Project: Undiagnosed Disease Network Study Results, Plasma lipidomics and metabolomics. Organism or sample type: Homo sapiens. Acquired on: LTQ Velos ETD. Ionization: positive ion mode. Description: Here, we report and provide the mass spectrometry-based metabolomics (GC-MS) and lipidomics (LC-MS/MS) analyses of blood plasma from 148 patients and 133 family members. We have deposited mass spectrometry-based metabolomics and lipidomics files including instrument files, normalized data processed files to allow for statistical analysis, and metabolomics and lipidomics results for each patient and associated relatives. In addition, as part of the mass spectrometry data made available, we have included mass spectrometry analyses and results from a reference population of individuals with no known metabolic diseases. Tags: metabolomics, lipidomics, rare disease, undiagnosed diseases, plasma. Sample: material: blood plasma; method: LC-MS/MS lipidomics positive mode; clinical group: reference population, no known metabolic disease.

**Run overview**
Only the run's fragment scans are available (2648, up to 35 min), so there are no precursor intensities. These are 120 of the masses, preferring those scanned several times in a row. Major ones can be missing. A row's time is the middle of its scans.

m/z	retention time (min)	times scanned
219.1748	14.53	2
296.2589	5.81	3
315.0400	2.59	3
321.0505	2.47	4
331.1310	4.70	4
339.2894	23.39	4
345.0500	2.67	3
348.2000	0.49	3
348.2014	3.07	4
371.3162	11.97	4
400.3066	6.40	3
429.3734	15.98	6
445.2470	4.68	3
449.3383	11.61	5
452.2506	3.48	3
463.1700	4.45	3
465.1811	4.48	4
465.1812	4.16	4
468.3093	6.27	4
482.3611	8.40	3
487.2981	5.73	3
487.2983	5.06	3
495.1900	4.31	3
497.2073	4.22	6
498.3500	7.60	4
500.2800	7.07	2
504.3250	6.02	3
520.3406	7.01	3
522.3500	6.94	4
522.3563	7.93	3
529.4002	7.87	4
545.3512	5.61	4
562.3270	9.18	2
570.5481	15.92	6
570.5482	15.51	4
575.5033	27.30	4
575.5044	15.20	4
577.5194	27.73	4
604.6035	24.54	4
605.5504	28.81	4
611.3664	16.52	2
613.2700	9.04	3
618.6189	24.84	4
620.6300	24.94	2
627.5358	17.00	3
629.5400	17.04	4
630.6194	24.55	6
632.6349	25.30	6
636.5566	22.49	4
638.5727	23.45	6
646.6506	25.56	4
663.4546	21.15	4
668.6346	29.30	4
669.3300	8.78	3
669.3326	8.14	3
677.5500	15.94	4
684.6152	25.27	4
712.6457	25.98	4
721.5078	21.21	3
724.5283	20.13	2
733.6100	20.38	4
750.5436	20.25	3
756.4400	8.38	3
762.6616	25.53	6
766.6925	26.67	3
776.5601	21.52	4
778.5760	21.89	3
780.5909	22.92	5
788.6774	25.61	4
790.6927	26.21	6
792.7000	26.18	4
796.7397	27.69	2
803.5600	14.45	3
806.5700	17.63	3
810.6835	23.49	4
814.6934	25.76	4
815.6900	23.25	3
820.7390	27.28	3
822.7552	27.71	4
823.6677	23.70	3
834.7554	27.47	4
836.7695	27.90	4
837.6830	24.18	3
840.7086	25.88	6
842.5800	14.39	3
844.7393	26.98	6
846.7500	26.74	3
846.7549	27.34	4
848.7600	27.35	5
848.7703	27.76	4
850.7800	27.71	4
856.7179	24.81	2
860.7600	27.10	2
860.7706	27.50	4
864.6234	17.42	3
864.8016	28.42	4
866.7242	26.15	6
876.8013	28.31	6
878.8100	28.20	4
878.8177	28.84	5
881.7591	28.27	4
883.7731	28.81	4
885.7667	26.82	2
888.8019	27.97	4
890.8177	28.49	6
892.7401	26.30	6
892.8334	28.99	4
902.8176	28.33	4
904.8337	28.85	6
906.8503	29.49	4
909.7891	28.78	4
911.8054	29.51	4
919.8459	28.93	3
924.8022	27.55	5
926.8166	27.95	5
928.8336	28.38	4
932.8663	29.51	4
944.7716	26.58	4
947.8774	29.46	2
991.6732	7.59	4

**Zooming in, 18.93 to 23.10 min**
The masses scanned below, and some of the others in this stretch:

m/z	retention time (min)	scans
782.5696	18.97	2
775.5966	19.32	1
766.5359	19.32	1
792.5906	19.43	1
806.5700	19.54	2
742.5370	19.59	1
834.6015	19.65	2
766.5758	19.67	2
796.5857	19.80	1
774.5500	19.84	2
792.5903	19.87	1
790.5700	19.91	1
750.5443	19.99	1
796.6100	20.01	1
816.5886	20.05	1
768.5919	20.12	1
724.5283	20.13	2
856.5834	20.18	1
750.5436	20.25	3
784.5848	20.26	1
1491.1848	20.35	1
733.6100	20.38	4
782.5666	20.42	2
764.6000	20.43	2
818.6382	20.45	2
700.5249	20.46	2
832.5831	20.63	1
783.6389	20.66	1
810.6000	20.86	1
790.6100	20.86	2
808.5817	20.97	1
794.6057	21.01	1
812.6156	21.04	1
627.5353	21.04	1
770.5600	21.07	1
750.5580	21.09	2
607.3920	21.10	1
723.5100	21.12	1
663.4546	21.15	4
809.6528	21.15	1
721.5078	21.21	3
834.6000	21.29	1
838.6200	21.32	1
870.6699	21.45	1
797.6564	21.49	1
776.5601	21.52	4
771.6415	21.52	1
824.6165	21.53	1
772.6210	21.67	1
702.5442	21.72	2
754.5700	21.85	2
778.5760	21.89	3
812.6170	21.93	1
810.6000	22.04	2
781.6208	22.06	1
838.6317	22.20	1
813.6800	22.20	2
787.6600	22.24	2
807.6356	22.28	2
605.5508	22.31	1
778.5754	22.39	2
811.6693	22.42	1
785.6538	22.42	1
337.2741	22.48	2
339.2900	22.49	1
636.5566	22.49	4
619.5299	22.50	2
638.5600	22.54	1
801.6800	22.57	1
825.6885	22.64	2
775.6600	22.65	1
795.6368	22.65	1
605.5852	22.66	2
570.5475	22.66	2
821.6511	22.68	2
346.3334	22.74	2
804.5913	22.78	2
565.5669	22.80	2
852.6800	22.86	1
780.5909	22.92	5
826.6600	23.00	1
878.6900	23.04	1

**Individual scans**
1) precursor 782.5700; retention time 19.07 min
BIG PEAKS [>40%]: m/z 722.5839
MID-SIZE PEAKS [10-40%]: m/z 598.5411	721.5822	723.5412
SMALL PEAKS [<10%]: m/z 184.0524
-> Tentatively the lipid PC 34:1 (C42H82NO8P, [M+Na]+). This scan alone may not settle the call. Estimated probability 0.58.
Assigned peaks: 598.5411: C36H72NO5+

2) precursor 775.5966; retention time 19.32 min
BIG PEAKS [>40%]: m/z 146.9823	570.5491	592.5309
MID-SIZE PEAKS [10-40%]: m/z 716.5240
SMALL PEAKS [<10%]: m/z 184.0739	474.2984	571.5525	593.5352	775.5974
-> Best ion formula, uncertain: C42H84N2O8P+. Estimated probability 0.80. Class: Glycerophospholipids. This scan alone may not settle the call.
Assigned peaks: 184.0739: C5H15NO4P+ | 474.2984: C24H45NO6P+ | 592.5309: C37H70NO4+ | 716.5240: C39H75NO8P+ (C3H9N lost) | 775.5974: precursor

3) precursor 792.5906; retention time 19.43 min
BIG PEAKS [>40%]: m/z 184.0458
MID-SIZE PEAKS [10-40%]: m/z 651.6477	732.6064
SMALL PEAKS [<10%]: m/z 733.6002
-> Best ion formula, uncertain: C46H83NO7P+.

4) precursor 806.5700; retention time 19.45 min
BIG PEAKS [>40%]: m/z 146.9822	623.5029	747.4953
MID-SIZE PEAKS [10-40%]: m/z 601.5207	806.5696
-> Best ion formula, uncertain: C44H82NNaO8P+. Estimated probability 0.72. Class: Glycerophospholipids. This scan alone may not settle the call.
Assigned peaks: 146.9822: C2H5NaO4P+ | 601.5207: C39H69O4+ | 747.4953: C41H73NaO8P+ (C3H9N lost) | 806.5696: precursor

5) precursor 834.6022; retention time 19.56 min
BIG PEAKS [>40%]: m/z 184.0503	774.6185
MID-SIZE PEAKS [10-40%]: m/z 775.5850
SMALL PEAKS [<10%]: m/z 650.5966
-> C48H85NO8P+; most likely C48H84NO8P as [M+H]+. No structure assigned. This scan alone may not settle the call. Estimated probability 0.73.

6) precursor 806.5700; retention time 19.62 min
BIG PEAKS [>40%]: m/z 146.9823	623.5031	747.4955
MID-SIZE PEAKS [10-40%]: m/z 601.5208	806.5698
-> Probably PC 36:3, C44H82NO8P, as [M+Na]+. Estimated probability 0.83.
Assigned peaks: 146.9823: C2H5NaO4P+ | 601.5208: C39H69O4+ | 747.4955: C41H73NaO8P+ (C3H9N lost) | 806.5698: precursor

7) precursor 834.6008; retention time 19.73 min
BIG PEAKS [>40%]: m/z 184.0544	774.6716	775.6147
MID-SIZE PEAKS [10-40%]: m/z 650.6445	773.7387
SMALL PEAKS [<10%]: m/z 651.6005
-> Best ion formula, uncertain: C48H85NO8P+. This scan alone may not settle the call. Some main peaks are unassigned, so the spectrum may be mixed.

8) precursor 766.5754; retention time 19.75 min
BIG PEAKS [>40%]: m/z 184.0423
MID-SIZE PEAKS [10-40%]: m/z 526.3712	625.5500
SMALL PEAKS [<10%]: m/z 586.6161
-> The ion is C44H81NO7P+. This scan alone may not settle the call.

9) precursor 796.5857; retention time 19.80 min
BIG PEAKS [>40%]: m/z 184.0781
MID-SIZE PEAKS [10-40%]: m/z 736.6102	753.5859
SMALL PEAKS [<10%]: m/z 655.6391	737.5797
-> The ion is C45H83NO8P+. This scan alone may not settle the call. Some main peaks are unassigned, so the spectrum may be mixed.

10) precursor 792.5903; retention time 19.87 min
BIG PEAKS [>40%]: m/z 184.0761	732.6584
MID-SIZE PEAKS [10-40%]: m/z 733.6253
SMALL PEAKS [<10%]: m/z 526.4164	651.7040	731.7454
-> Best ion formula, uncertain: C46H83NO7P+. This scan alone may not settle the call. Some main peaks are unassigned, so the spectrum may be mixed.

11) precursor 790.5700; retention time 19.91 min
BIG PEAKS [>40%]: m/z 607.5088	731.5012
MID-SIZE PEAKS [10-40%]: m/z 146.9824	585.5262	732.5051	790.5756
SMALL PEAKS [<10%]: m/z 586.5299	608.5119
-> C44H82NNaO7P+; most likely C44H82NO7P as [M+Na]+. No structure assigned. Estimated probability 0.77. Class: Glycerophospholipids.
Assigned peaks: 146.9824: C2H5NaO4P+ | 585.5262: C39H69O3+ | 731.5012: C41H73NaO7P+ (C3H9N lost) | 790.5756: precursor

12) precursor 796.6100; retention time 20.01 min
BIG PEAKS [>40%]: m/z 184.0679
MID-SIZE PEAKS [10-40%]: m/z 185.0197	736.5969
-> Best ion formula, uncertain: C46H85NO7P+. What was isolated is the M+2 isotope of that ion.

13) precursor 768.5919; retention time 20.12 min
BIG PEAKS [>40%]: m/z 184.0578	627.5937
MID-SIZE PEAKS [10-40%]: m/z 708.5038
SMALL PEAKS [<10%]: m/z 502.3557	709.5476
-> Best ion formula, uncertain: C44H83NO7P+.

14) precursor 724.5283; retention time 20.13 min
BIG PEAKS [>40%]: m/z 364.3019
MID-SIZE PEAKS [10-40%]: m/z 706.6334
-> Probably PE 36:3, C41H76NO8P, as [M+H-H2O]+. This scan alone may not settle the call. Estimated probability 0.76.
Assigned peaks: 364.3019: C26H38N+

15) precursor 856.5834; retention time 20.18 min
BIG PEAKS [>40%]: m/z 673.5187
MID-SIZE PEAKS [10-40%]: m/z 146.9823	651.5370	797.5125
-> Tentatively the lipid PC 40:6 (C48H84NO8P, [M+Na]+). Estimated probability 0.61.
Assigned peaks: 146.9823: C2H5NaO4P+ | 651.5370: C43H71O4+ | 797.5125: C45H75NaO8P+ (C3H9N lost)

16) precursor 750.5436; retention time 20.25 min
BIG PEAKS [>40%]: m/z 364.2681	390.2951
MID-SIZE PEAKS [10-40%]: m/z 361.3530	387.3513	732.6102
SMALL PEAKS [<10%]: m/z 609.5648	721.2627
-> The ion is C43H77NO7P+. This scan alone may not settle the call.

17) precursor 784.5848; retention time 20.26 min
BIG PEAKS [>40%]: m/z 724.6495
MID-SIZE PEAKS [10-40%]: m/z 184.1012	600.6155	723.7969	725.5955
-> The ion is C44H83NO8P+. This scan alone may not settle the call. Some main peaks are unassigned, so the spectrum may be mixed.

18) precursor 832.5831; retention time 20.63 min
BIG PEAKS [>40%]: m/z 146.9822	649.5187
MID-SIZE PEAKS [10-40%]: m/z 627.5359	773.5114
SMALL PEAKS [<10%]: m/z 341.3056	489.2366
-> Tentatively the lipid PC 38:4 (C46H84NO8P, [M+Na]+). Estimated probability 0.50.
Assigned peaks: 146.9822: C2H5NaO4P+ | 341.3056: C21H41O3+ | 773.5114: C43H75NaO8P+ (C3H9N lost)

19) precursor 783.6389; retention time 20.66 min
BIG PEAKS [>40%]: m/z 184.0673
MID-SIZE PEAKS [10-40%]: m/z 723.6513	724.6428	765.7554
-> Best ion formula, uncertain: C45H88N2O6P+. This scan alone may not settle the call.

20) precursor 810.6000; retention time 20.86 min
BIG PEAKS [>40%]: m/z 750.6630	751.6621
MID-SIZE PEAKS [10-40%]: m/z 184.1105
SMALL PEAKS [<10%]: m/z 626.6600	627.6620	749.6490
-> Best ion formula, uncertain: C46H85NO8P+. Some main peaks are unassigned, so the spectrum may be mixed.

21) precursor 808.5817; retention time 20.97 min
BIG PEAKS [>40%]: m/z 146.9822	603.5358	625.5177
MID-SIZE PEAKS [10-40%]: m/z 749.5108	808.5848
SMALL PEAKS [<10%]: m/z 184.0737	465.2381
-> C44H84NNaO8P+; most likely C44H84NO8P as [M+Na]+. No structure assigned. Estimated probability 0.70.
Assigned peaks: 146.9822: C2H5NaO4P+ | 465.2381: C23H39NaO6P+ | 749.5108: C41H75NaO8P+ (C3H9N lost) | 808.5848: precursor

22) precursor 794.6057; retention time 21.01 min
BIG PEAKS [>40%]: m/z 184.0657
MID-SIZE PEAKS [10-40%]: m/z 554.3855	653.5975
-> Best ion formula, uncertain: C46H85NO7P+. This scan alone may not settle the call. Estimated probability 0.79.

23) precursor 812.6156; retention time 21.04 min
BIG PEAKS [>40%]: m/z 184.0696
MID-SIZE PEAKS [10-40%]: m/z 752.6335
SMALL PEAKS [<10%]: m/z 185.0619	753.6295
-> Best ion formula, uncertain: C46H87NO8P+.

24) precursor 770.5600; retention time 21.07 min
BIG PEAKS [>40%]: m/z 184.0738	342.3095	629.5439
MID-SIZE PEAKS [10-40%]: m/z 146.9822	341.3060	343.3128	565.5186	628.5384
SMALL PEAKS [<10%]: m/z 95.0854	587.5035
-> By mass alone: 95.0854 C7H11+. Formula: undetermined. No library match.

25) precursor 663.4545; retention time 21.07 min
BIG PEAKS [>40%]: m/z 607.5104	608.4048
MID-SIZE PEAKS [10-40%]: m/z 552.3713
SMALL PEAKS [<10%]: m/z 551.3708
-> The ion is C42H64O4P+. This scan alone may not settle the call.

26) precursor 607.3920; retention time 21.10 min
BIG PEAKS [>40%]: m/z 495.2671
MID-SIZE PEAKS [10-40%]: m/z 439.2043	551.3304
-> C38H56O4P+; most likely C38H55O4P as [M+H]+. No structure assigned. Estimated probability 0.88. Class: Organic phosphoric acids and derivatives.
Assigned peaks: 439.2043: C26H32O4P+ | 495.2671: C30H40O4P+ | 551.3304: C34H48O4P+ (C4H8 lost)
Structure candidates for C38H55O4P [M+H]+, most likely first: CC(C)(C)c1ccc(OP(=O)(Oc2ccc(C(C)(C)C)cc2C(C)(C)C)Oc2ccc(C(C)(C)C)cc2C(C)(C)C)cc1 (in silico) 0.16 | (2-tert-butylphenyl) bis(2,4-ditert-butylphenyl) phosphate, CC(C)(C)c1ccc(OP(=O)(Oc2ccccc2C(C)(C)C)Oc2ccc(C(C)(C)C)cc2C(C)(C)C)c(C(C)(C)C)c1 0.04 | none of these 0.80

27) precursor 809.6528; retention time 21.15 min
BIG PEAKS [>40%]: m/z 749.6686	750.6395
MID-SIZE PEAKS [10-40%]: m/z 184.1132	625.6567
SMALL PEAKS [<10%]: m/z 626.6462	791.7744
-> Probably SM 42:4;O2, C47H89N2O6P, as [M+H]+. This scan alone may not settle the call. Estimated probability 0.74.
Assigned peaks: 184.1132: C13H14N+ | 626.6462: C40H84NO3+ | 750.6395: C45H87N2O4P+•

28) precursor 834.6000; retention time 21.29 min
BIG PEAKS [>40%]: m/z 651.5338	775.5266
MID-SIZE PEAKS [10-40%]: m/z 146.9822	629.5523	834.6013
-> Best ion formula, uncertain: C46H86NNaO8P+. Estimated probability 0.59. Class: Glycerophospholipids.
Assigned peaks: 146.9822: C2H5NaO4P+ | 629.5523: C41H73O4+ | 775.5266: C43H77NaO8P+ (C3H9N lost) | 834.6013: precursor

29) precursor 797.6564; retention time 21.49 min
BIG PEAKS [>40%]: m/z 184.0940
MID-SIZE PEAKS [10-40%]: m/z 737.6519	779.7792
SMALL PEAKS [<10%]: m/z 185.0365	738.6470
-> Best ion formula, uncertain: C46H90N2O6P+. This scan alone may not settle the call.

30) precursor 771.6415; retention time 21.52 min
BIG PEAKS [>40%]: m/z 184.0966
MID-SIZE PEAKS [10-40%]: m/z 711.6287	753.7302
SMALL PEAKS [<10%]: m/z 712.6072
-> Tentatively the lipid SM 39:2;O2 (C44H87N2O6P, [M+H]+). This scan alone may not settle the call. Estimated probability 0.52.
Assigned peaks: 184.0966: C9H14NO3+

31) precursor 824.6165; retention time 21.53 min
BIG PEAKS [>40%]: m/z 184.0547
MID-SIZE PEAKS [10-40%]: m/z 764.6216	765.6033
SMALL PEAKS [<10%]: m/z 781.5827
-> Best ion formula, uncertain: C47H87NO8P+. This scan alone may not settle the call. Some main peaks are unassigned, so the spectrum may be mixed.

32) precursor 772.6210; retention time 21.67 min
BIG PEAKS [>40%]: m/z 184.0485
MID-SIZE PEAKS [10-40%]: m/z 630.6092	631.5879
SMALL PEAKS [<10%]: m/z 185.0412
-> Best ion formula, uncertain: C44H87NO7P+. This scan alone may not settle the call.

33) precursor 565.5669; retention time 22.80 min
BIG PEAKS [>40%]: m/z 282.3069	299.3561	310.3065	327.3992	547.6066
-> Best ion formula, uncertain: C36H73N2O2+. This scan alone may not settle the call. Some main peaks are unassigned, so the spectrum may be mixed.

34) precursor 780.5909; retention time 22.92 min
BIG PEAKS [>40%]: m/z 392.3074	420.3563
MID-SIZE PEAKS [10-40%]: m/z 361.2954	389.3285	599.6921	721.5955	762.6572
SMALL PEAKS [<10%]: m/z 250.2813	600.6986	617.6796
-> Best ion formula, uncertain: C45H83NO7P+.

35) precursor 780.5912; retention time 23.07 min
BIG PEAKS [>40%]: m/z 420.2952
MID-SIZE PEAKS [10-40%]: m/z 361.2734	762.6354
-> Best ion formula, uncertain: C45H83NO7P+. Estimated probability 0.74. Class: Glycerophospholipids.
Assigned peaks: 361.2734: C23H37O3+

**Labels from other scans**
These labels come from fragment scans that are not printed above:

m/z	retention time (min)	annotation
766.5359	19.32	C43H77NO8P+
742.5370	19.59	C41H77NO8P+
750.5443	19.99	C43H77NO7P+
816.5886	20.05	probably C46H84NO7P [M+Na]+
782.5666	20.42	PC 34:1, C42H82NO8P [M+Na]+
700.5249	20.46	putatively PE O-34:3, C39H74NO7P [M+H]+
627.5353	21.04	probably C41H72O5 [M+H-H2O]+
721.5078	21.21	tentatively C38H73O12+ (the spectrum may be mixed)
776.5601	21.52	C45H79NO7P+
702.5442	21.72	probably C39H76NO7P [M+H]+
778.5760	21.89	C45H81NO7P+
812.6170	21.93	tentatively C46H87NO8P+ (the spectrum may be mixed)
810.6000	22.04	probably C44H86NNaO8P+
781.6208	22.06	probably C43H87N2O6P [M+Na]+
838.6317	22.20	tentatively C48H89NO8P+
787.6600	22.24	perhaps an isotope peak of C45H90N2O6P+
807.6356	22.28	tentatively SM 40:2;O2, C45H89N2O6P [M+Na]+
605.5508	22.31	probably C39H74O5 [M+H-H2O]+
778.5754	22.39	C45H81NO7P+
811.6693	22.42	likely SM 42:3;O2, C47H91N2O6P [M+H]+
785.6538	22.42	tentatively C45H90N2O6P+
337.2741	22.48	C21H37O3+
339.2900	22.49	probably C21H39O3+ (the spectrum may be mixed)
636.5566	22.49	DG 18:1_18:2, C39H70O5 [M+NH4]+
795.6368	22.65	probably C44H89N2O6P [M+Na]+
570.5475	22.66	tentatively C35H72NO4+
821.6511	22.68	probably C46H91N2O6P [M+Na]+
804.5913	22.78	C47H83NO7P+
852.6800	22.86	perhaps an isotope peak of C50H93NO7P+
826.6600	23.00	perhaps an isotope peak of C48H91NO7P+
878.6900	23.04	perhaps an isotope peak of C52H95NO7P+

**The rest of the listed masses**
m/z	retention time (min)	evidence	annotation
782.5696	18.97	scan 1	tentatively PC 34:1, C42H82NO8P [M+Na]+
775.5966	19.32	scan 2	tentatively C42H84N2O8P+
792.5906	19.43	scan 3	tentatively C46H83NO7P+
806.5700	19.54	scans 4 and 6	likely PC 36:3, C44H82NO8P [M+Na]+
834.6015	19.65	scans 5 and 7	probably C48H84NO8P [M+H]+
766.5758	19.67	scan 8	probably C44H81NO7P+
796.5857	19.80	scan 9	probably C45H83NO8P+ (the spectrum may be mixed)
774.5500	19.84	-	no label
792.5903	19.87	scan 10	tentatively C46H83NO7P+ (the spectrum may be mixed)
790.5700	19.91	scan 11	probably C44H82NO7P [M+Na]+
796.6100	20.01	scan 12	perhaps an isotope peak of C46H85NO7P+
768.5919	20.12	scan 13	tentatively C44H83NO7P+
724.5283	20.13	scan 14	likely PE 36:3, C41H76NO8P [M+H-H2O]+
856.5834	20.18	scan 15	tentatively PC 40:6, C48H84NO8P [M+Na]+
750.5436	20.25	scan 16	probably C43H77NO7P+
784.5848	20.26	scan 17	probably C44H83NO8P+ (the spectrum may be mixed)
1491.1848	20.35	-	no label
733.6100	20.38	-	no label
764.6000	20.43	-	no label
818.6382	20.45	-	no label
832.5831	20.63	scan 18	tentatively PC 38:4, C46H84NO8P [M+Na]+
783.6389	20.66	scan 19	tentatively C45H88N2O6P+
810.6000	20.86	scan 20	tentatively C46H85NO8P+ (the spectrum may be mixed)
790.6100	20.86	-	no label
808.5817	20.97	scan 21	probably C44H84NO8P [M+Na]+
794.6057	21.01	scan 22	tentatively C46H85NO7P+
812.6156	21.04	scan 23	tentatively C46H87NO8P+
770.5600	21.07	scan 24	no label
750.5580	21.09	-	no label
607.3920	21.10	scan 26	probably C38H55O4P [M+H]+
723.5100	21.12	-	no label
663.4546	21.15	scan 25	probably C42H64O4P+
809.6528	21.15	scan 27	likely SM 42:4;O2, C47H89N2O6P [M+H]+
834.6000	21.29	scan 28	tentatively C46H86NNaO8P+
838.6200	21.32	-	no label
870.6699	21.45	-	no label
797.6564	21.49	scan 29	tentatively C46H90N2O6P+
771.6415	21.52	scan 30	tentatively SM 39:2;O2, C44H87N2O6P [M+H]+
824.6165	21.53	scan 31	tentatively C47H87NO8P+ (the spectrum may be mixed)
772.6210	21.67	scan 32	tentatively C44H87NO7P+
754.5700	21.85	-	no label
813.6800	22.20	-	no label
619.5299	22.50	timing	probably [M+H]+ of the molecule that gives 636.5566 (DG 18:1_18:2)
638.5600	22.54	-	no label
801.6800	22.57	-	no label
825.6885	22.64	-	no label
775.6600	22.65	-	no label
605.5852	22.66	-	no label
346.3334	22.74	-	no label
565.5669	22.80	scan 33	tentatively C36H73N2O2+ (the spectrum may be mixed)
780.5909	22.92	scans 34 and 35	tentatively C45H83NO7P+

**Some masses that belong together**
- At 22.49 min, 2 masses probably come from one molecule, DG 18:1_18:2 (C39H70O5): 636.5566 [M+NH4]+ and 619.5299 [M+H]+.